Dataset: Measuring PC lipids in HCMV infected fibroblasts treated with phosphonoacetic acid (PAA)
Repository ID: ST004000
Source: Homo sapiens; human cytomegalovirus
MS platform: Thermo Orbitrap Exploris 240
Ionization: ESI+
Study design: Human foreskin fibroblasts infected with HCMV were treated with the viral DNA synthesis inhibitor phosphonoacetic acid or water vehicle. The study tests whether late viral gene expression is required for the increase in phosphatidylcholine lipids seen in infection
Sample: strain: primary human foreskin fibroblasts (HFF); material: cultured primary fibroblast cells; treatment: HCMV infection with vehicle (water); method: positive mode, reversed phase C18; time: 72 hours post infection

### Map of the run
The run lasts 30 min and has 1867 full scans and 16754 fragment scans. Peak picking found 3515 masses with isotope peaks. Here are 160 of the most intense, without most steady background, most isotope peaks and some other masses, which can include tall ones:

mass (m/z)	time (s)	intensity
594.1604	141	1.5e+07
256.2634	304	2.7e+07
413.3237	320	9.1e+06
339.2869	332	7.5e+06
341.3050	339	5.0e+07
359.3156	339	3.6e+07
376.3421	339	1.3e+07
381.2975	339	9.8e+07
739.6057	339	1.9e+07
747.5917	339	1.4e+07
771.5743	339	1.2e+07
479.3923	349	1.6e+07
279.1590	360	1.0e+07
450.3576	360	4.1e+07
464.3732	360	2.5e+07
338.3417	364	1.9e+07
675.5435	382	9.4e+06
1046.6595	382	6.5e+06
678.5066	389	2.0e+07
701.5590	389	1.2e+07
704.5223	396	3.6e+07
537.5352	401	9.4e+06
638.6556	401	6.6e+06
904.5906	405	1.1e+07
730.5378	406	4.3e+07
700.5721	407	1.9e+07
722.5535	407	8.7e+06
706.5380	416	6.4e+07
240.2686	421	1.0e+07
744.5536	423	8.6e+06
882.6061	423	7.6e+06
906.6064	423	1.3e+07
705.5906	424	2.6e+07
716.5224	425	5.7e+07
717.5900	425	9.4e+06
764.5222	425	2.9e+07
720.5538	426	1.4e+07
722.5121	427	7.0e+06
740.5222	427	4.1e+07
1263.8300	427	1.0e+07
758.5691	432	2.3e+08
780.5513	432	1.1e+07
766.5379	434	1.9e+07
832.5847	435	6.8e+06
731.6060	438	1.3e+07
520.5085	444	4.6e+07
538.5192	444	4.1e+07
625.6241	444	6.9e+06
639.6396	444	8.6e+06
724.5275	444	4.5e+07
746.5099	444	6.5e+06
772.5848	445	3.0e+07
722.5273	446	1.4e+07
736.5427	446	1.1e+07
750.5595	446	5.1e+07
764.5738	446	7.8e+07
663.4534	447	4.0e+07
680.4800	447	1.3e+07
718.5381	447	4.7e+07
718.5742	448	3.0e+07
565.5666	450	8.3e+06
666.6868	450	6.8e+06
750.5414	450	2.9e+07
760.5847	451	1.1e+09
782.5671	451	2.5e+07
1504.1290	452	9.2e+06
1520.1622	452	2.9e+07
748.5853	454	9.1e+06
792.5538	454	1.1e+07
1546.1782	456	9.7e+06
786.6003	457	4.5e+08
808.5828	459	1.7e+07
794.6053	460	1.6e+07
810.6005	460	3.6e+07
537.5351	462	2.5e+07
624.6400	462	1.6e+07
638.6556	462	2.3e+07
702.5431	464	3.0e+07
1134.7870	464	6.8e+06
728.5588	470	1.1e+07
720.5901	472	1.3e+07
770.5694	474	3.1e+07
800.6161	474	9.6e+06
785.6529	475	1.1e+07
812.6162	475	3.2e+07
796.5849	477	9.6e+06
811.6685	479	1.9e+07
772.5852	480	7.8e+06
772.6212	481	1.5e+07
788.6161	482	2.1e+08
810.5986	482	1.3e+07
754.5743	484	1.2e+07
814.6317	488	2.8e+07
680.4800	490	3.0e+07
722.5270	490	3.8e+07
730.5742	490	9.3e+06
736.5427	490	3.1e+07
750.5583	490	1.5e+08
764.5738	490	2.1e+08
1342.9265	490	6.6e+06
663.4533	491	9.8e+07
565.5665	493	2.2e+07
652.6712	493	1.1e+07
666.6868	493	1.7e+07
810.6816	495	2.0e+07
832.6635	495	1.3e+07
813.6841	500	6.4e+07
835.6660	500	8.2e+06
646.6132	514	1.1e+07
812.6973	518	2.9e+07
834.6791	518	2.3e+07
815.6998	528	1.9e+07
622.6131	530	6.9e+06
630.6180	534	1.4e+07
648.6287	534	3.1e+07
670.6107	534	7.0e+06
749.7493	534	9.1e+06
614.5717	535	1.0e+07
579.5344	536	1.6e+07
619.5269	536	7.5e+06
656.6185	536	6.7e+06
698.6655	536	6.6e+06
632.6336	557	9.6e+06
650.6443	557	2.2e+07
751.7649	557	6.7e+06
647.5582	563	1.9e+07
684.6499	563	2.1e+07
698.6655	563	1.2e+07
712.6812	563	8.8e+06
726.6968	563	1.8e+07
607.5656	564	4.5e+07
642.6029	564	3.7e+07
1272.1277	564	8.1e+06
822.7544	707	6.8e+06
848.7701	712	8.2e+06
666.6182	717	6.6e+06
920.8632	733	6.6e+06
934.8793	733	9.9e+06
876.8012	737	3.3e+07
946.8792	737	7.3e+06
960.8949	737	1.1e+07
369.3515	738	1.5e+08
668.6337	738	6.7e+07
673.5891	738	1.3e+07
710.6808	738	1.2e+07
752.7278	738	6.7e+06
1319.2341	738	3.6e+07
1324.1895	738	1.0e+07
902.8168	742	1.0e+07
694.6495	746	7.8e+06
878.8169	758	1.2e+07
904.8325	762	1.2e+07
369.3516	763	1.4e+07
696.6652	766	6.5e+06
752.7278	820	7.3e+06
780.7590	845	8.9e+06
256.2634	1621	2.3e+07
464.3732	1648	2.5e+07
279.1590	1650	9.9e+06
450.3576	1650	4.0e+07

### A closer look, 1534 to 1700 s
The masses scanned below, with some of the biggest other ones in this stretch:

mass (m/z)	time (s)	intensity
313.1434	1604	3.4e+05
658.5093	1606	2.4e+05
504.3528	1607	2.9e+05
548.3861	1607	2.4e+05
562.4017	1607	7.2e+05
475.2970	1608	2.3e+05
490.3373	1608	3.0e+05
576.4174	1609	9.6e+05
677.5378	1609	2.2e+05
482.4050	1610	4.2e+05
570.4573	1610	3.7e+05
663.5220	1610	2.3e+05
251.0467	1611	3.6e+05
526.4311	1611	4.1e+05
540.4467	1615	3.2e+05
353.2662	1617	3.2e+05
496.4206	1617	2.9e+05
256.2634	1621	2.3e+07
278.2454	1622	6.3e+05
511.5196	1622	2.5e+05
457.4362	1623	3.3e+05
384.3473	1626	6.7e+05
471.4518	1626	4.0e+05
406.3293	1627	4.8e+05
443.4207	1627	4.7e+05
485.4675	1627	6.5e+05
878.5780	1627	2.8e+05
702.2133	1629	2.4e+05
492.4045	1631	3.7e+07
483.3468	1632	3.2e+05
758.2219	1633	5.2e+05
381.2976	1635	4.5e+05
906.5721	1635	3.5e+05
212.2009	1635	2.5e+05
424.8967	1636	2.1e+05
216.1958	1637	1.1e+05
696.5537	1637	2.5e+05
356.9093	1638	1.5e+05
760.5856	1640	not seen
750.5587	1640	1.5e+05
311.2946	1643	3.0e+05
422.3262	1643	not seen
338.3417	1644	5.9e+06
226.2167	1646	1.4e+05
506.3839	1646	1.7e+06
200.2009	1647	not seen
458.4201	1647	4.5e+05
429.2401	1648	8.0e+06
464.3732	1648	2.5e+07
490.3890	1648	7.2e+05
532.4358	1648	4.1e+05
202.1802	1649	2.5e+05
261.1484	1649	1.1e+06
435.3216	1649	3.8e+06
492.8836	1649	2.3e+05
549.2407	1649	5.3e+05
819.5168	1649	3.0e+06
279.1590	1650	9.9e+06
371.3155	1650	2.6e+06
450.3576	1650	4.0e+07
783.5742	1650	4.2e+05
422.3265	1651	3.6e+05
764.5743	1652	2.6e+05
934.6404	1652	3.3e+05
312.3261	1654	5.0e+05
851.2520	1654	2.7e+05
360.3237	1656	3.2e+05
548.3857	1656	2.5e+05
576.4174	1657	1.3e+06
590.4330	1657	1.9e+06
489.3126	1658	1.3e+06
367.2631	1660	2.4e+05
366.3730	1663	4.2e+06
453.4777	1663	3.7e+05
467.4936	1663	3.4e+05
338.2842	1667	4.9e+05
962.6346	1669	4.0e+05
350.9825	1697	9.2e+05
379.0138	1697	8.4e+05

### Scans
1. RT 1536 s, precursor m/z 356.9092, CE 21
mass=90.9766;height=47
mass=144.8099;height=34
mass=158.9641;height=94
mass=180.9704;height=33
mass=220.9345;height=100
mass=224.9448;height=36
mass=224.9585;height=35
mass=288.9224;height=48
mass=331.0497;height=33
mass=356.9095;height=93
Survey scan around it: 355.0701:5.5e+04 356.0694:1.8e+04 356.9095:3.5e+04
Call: Reads as inorganic or metal-containing ion.

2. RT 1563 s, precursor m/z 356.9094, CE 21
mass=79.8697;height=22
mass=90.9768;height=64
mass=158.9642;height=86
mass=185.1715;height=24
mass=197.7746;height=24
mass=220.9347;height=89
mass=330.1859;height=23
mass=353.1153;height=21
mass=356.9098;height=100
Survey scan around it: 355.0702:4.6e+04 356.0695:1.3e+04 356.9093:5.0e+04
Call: Reads as inorganic or metal-containing ion.

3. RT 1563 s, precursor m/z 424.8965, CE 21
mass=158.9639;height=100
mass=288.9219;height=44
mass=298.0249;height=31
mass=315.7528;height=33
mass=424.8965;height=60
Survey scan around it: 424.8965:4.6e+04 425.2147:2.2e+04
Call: Reads as inorganic or metal-containing ion.

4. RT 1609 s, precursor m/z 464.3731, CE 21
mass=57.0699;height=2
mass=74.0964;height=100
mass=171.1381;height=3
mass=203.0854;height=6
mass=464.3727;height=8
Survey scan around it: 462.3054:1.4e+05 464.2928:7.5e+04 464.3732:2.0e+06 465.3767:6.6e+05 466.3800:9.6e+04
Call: Tentative composition C28H50NO4+.
Assigned peaks: 464.3727 precursor; 74.0964 C4H12N+

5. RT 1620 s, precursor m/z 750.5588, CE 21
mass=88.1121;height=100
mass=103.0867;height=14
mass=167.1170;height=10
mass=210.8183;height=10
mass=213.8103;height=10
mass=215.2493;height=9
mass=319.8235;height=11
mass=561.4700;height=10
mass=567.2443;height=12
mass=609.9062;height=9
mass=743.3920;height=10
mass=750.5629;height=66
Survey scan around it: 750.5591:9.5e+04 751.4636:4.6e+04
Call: No formula scored well. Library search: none.

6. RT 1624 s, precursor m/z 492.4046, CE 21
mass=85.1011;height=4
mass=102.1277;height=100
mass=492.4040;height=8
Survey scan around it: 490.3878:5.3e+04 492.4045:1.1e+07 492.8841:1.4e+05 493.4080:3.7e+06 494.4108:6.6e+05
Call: Tentative composition C30H54NO4+.
Assigned peaks: 492.4040 precursor; 85.1011 C6H13+

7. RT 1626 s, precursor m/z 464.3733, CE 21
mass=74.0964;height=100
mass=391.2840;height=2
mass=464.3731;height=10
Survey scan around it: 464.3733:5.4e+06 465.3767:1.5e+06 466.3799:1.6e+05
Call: Tentative composition C28H50NO4+.
Assigned peaks: 464.3731 precursor; 74.0964 C4H12N+

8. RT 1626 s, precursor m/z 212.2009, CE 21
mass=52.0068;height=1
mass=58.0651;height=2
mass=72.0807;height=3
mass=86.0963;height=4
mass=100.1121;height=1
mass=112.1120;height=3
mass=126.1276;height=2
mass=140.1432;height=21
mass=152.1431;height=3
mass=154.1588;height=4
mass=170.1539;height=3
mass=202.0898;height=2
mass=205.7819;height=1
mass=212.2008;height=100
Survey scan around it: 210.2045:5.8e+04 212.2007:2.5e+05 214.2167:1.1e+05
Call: The ion is C13H26NO+.
Assigned peaks: 212.2008 precursor; 170.1539 C10H20NO+; 154.1588 C10H20N+; 152.1431 C10H18N+; 140.1432 C9H18N+; 126.1276 C8H16N+; 112.1120 C7H14N+; 100.1121 C6H14N+; 86.0963 C5H12N+; 72.0807 C4H10N+; 58.0651 C3H8N+

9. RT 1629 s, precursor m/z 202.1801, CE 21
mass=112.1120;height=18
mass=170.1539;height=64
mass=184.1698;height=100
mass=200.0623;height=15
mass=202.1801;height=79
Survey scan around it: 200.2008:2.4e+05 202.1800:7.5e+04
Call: Ion C11H24NO2+, likely [M+H]+ of C11H23NO2; structure open.
Assigned peaks: 202.1801 precursor; 184.1698 C11H22NO+; 170.1539 C10H20NO+; 112.1120 C7H14N+
Chance of each structure for C11H23NO2 [M+H]+: 11-aminoundecanoicacid, NCCCCCCCCCCC(=O)O (0.11); not listed (0.89)

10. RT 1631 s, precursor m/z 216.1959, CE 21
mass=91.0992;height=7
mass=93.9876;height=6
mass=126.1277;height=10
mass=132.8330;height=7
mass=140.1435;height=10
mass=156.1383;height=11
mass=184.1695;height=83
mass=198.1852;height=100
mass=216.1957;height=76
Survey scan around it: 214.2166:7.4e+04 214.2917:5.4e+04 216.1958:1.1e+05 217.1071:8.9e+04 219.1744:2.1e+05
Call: Ion C12H26NO2+, likely [M+H]+ of C12H25NO2; structure open.
Assigned peaks: 216.1957 precursor; 198.1852 C12H24NO+; 184.1695 C11H22NO+; 156.1383 C9H18NO+; 140.1435 C9H18N+; 126.1277 C8H16N+

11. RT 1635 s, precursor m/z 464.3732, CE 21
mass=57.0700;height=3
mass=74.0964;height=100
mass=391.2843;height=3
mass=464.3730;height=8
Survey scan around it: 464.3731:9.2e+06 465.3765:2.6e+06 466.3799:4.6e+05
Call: Tentative composition C28H50NO4+.
Assigned peaks: 464.3730 precursor; 74.0964 C4H12N+

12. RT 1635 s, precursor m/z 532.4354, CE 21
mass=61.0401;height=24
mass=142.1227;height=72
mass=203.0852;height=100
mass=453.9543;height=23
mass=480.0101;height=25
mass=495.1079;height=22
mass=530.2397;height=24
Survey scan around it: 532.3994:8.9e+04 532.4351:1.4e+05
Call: Formula candidates: C33H58NO4+, score 0.46. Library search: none.

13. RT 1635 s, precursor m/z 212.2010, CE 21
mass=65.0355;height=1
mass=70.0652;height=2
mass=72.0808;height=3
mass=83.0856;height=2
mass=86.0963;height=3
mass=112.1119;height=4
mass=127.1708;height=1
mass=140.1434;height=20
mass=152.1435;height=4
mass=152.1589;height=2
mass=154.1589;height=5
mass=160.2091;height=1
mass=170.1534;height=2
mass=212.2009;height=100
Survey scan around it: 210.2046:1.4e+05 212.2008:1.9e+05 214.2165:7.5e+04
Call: The ion is C13H26NO+.
Assigned peaks: 212.2009 precursor; 170.1534 C10H20NO+; 154.1589 C10H20N+; 152.1435 C10H18N+; 140.1434 C9H18N+; 112.1119 C7H14N+; 86.0963 C5H12N+; 83.0856 C6H11+; 72.0808 C4H10N+; 70.0652 C4H8N+

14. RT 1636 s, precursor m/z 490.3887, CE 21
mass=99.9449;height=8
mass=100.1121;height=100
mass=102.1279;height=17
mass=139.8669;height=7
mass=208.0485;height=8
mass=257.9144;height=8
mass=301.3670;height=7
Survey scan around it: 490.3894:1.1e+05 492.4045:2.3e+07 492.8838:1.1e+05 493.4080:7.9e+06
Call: Tentative composition C30H52NO4+.
Assigned peaks: 102.1279 C6H16N+; 100.1121 C6H14N+

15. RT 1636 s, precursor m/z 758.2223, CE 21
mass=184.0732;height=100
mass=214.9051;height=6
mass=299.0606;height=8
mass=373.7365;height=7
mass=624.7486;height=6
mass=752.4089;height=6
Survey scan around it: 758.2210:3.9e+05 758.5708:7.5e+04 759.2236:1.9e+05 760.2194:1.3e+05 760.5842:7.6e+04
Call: Reads as siloxane background ion. A better scan would help confirm this.

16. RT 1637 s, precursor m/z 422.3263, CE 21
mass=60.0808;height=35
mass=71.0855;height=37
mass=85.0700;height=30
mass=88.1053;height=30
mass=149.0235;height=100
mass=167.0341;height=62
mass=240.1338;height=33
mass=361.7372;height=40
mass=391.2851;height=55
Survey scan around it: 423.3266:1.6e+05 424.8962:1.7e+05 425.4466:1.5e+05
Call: The ion is C25H44NO4+. Class: Benzene and substituted derivatives.
Assigned peaks: 391.2851 C24H39O4+; 167.0341 C8H7O4+; 149.0235 C8H5O3+; 71.0855 C5H11+

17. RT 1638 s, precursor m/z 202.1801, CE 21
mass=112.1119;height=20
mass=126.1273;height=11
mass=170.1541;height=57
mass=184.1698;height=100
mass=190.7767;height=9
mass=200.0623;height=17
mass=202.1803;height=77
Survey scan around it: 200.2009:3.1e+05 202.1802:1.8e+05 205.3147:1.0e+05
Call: Ion C11H24NO2+, likely [M+H]+ of C11H23NO2; structure open.
Assigned peaks: 202.1803 precursor; 184.1698 C11H22NO+; 170.1541 C10H20NO+; 126.1273 C8H16N+; 112.1119 C7H14N+
Chance of each structure for C11H23NO2 [M+H]+: 11-aminoundecanoicacid, NCCCCCCCCCCC(=O)O (0.11); not listed (0.89)

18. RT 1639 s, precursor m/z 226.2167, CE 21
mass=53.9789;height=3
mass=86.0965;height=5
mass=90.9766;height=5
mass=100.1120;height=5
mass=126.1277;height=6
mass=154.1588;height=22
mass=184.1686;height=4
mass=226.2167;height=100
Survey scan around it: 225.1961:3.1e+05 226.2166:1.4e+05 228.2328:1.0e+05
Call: The ion is C14H28NO+.
Assigned peaks: 226.2167 precursor; 184.1686 C11H22NO+; 154.1588 C10H20N+; 126.1277 C8H16N+; 100.1120 C6H14N+; 86.0965 C5H12N+

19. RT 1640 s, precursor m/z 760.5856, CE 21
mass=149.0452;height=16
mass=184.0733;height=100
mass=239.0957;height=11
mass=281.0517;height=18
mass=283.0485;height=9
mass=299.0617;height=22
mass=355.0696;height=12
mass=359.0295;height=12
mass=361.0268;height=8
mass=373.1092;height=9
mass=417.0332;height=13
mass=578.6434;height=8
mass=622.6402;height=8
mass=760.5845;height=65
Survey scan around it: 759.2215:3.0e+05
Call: Level 3: PC 34:1 | C42H82NO8P | [M+H]+.
Assigned peaks: 760.5845 precursor; 184.0733 C5H15NO4P+; 149.0452 C5H9O5+

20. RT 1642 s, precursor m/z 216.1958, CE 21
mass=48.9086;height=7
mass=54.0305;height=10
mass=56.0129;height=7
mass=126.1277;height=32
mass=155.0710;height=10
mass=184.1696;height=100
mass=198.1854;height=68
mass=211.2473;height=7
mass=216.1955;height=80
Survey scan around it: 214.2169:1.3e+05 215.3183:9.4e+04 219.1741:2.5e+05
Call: Ion C12H26NO2+, likely [M+H]+ of C12H25NO2; structure open.
Assigned peaks: 216.1955 precursor; 198.1854 C12H24NO+; 184.1696 C11H22NO+; 126.1277 C8H16N+; 56.0129 C2H2NO+

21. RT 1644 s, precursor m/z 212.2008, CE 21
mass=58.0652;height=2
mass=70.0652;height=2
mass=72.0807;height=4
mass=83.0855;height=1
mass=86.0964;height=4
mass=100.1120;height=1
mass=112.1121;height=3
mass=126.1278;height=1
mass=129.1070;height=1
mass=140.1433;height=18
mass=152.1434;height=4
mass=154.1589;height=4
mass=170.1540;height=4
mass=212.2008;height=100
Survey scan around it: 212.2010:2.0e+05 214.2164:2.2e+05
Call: The ion is C13H26NO+.
Assigned peaks: 212.2008 precursor; 170.1540 C10H20NO+; 154.1589 C10H20N+; 152.1434 C10H18N+; 140.1433 C9H18N+; 126.1278 C8H16N+; 112.1121 C7H14N+; 100.1120 C6H14N+; 86.0964 C5H12N+; 83.0855 C6H11+; 72.0807 C4H10N+; 70.0652 C4H8N+; 58.0652 C3H8N+

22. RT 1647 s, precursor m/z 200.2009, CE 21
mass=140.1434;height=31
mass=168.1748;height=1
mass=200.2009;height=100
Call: Ion C12H26NO+, likely [M+H]+ of C12H25NO; structure open.
Assigned peaks: 200.2009 precursor; 140.1434 C9H18N+

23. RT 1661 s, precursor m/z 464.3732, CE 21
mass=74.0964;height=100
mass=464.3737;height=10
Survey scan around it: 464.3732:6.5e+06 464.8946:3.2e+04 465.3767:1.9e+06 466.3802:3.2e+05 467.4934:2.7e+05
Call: Tentative composition C28H50NO4+.
Assigned peaks: 464.3737 precursor; 74.0964 C4H12N+

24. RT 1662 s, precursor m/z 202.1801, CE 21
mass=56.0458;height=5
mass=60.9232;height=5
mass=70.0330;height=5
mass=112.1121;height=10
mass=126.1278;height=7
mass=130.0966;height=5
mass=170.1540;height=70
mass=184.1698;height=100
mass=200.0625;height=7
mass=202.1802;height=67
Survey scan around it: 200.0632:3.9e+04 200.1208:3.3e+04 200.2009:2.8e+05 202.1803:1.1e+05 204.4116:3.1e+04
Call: Ion C11H24NO2+, likely [M+H]+ of C11H23NO2; structure open.
Assigned peaks: 202.1802 precursor; 184.1698 C11H22NO+; 170.1540 C10H20NO+; 126.1278 C8H16N+; 112.1121 C7H14N+
Chance of each structure for C11H23NO2 [M+H]+: 11-aminoundecanoicacid, NCCCCCCCCCCC(=O)O (0.11); not listed (0.89)

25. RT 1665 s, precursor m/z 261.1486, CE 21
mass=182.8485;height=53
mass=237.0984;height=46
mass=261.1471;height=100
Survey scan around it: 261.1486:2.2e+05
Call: Tentative composition C16H21O3+. A better scan would help confirm this.

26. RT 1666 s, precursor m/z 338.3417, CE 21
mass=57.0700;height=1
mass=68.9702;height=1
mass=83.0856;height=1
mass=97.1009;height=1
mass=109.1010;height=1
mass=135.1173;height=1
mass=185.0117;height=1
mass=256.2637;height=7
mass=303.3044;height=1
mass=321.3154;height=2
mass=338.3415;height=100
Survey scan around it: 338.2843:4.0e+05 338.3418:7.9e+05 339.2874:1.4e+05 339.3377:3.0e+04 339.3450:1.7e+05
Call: Ion C22H44NO+, likely [M+H]+ of C22H43NO; structure open.
Assigned peaks: 338.3415 precursor; 321.3154 C22H41O+; 303.3044 C22H39+; 256.2637 C16H34NO+; 135.1173 C10H15+; 109.1010 C8H13+; 97.1009 C7H13+; 83.0856 C6H11+; 57.0700 C4H9+
Chance of each structure for C22H43NO [M+H]+: N-cyclohexylhexadecanamide, CCCCCCCCCCCCCCCC(=O)NC1CCCCC1 (0.11); not listed (0.89)

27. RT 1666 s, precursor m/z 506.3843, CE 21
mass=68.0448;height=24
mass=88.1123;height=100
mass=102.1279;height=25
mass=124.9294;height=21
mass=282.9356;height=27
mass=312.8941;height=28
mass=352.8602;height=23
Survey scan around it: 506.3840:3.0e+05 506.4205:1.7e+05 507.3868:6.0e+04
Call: Tentative composition C30H52NO5+. A better scan would help confirm this.
Assigned peaks: 102.1279 C6H16N+; 88.1123 C5H14N+

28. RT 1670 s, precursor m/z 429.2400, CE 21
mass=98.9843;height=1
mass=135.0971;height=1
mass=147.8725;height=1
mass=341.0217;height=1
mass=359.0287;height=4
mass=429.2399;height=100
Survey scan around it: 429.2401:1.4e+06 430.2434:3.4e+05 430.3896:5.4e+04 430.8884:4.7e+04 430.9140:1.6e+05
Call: Reads as siloxane background ion. A better scan would help confirm this.

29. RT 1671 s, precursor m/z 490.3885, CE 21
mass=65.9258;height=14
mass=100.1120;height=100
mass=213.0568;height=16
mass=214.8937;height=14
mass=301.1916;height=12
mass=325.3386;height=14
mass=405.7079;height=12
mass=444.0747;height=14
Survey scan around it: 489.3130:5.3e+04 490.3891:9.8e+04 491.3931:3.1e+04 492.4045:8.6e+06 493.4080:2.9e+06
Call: Tentative composition C30H52NO4+. A better scan would help confirm this.
Assigned peaks: 100.1120 C6H14N+

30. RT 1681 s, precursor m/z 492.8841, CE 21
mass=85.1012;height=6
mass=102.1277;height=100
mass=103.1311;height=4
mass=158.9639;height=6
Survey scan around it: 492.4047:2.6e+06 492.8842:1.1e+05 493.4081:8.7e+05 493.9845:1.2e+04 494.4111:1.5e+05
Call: No formula scored well. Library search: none. The spectrum may be mixed.

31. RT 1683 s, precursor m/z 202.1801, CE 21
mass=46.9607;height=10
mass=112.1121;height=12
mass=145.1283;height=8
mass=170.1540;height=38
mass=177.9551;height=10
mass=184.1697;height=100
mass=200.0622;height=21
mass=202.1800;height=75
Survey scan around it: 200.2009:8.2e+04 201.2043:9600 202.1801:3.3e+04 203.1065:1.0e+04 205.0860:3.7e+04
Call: Ion C11H24NO2+, likely [M+H]+ of C11H23NO2; structure open.
Assigned peaks: 202.1800 precursor; 184.1697 C11H22NO+; 170.1540 C10H20NO+; 112.1121 C7H14N+
Chance of each structure for C11H23NO2 [M+H]+: 11-aminoundecanoicacid, NCCCCCCCCCCC(=O)O (0.11); not listed (0.89)

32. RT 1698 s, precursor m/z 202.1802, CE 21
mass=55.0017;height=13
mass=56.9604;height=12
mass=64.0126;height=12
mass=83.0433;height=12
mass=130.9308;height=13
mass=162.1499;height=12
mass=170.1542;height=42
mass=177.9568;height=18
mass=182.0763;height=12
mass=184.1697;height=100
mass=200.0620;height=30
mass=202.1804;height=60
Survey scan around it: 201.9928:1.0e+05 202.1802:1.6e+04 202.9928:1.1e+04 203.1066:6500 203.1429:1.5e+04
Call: Ion C11H24NO2+, likely [M+H]+ of C11H23NO2; structure open. A better scan would help confirm this. The spectrum may be mixed.
Assigned peaks: 202.1804 precursor; 184.1697 C11H22NO+; 170.1542 C10H20NO+
Chance of each structure for C11H23NO2 [M+H]+: 11-aminoundecanoicacid, NCCCCCCCCCCC(=O)O (0.27); not listed (0.73)

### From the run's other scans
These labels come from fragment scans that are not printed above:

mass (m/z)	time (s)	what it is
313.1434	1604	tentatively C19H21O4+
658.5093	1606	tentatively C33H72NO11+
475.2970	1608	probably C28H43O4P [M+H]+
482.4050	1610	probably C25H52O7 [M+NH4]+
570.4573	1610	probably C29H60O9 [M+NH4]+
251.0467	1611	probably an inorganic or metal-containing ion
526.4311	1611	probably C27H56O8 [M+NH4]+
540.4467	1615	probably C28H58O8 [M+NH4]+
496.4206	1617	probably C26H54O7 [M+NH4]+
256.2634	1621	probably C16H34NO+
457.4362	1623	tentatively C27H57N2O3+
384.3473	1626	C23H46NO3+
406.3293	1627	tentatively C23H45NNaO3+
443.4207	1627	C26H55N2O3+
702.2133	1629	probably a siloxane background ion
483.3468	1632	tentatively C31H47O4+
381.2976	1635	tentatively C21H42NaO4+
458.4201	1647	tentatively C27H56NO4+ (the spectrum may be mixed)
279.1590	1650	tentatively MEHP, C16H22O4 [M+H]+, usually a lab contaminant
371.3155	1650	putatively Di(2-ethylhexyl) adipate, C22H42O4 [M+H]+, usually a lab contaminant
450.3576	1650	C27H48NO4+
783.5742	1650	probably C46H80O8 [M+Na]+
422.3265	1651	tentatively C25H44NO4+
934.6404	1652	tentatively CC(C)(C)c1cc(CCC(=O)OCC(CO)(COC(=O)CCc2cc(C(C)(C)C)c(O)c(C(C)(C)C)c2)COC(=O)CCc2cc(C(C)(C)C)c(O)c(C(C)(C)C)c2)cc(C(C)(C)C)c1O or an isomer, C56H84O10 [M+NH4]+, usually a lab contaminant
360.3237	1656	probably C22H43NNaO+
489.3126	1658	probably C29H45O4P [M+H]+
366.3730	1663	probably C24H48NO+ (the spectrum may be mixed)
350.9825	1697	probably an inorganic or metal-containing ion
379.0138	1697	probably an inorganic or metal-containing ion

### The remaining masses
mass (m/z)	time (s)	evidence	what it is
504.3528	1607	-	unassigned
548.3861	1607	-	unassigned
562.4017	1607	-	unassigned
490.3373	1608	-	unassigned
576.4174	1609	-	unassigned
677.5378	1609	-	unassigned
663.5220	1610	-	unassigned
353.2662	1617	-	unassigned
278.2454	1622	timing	probably [M+Na]+ of the molecule that gives 256.2634 (C16H33NO)
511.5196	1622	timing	probably [2M+H]+ of the molecule that gives 256.2634 (C16H33NO)
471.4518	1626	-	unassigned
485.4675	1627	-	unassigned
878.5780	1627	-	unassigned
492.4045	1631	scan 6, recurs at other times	tentatively C30H54NO4+ (perhaps background, or a peak's tail)
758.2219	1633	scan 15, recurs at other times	probably a siloxane background ion (perhaps background, or a peak's tail)
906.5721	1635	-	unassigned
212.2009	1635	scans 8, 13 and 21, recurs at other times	C13H26NO+ (perhaps background, or a peak's tail)
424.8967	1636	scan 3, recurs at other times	probably an inorganic or metal-containing ion (perhaps background, or a peak's tail)
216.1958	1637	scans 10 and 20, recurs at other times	probably C12H25NO2 [M+H]+ (perhaps background, or a peak's tail)
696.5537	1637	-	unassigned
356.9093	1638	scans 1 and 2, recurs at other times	probably an inorganic or metal-containing ion (perhaps background, or a peak's tail)
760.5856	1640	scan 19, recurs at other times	PC 34:1, C42H82NO8P [M+H]+ (not in the survey scan, so doubtful) (perhaps background, or a peak's tail)
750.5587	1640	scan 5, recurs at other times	unassigned (perhaps background, or a peak's tail)
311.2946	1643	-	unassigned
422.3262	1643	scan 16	C25H44NO4+ (not in the survey scan, so doubtful)
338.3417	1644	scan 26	probably C22H43NO [M+H]+
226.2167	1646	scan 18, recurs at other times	C14H28NO+ (perhaps background, or a peak's tail)
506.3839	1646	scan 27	tentatively C30H52NO5+
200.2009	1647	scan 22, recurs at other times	probably C12H25NO [M+H]+ (not in the survey scan, so doubtful) (perhaps background, or a peak's tail)
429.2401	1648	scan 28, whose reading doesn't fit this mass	unassigned
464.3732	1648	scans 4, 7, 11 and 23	tentatively C28H50NO4+
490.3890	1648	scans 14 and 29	tentatively C30H52NO4+
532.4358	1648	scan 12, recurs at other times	unassigned (perhaps background, or a peak's tail)
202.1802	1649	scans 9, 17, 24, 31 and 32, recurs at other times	probably C11H23NO2 [M+H]+ (perhaps background, or a peak's tail)
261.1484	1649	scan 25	tentatively C16H21O3+
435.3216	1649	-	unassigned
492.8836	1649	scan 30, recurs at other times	unassigned (perhaps background, or a peak's tail)
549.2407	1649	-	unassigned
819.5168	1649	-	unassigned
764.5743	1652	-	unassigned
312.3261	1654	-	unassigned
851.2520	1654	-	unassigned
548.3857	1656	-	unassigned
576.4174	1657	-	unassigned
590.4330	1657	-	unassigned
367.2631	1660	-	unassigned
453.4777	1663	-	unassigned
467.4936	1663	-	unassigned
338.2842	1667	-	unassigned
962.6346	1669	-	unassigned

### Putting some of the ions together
- At 1621 s, 3 masses probably come from one molecule, C16H33NO: 256.2634 [M+H]+, 278.2454 [M+Na]+ and 511.5196 [2M+H]+.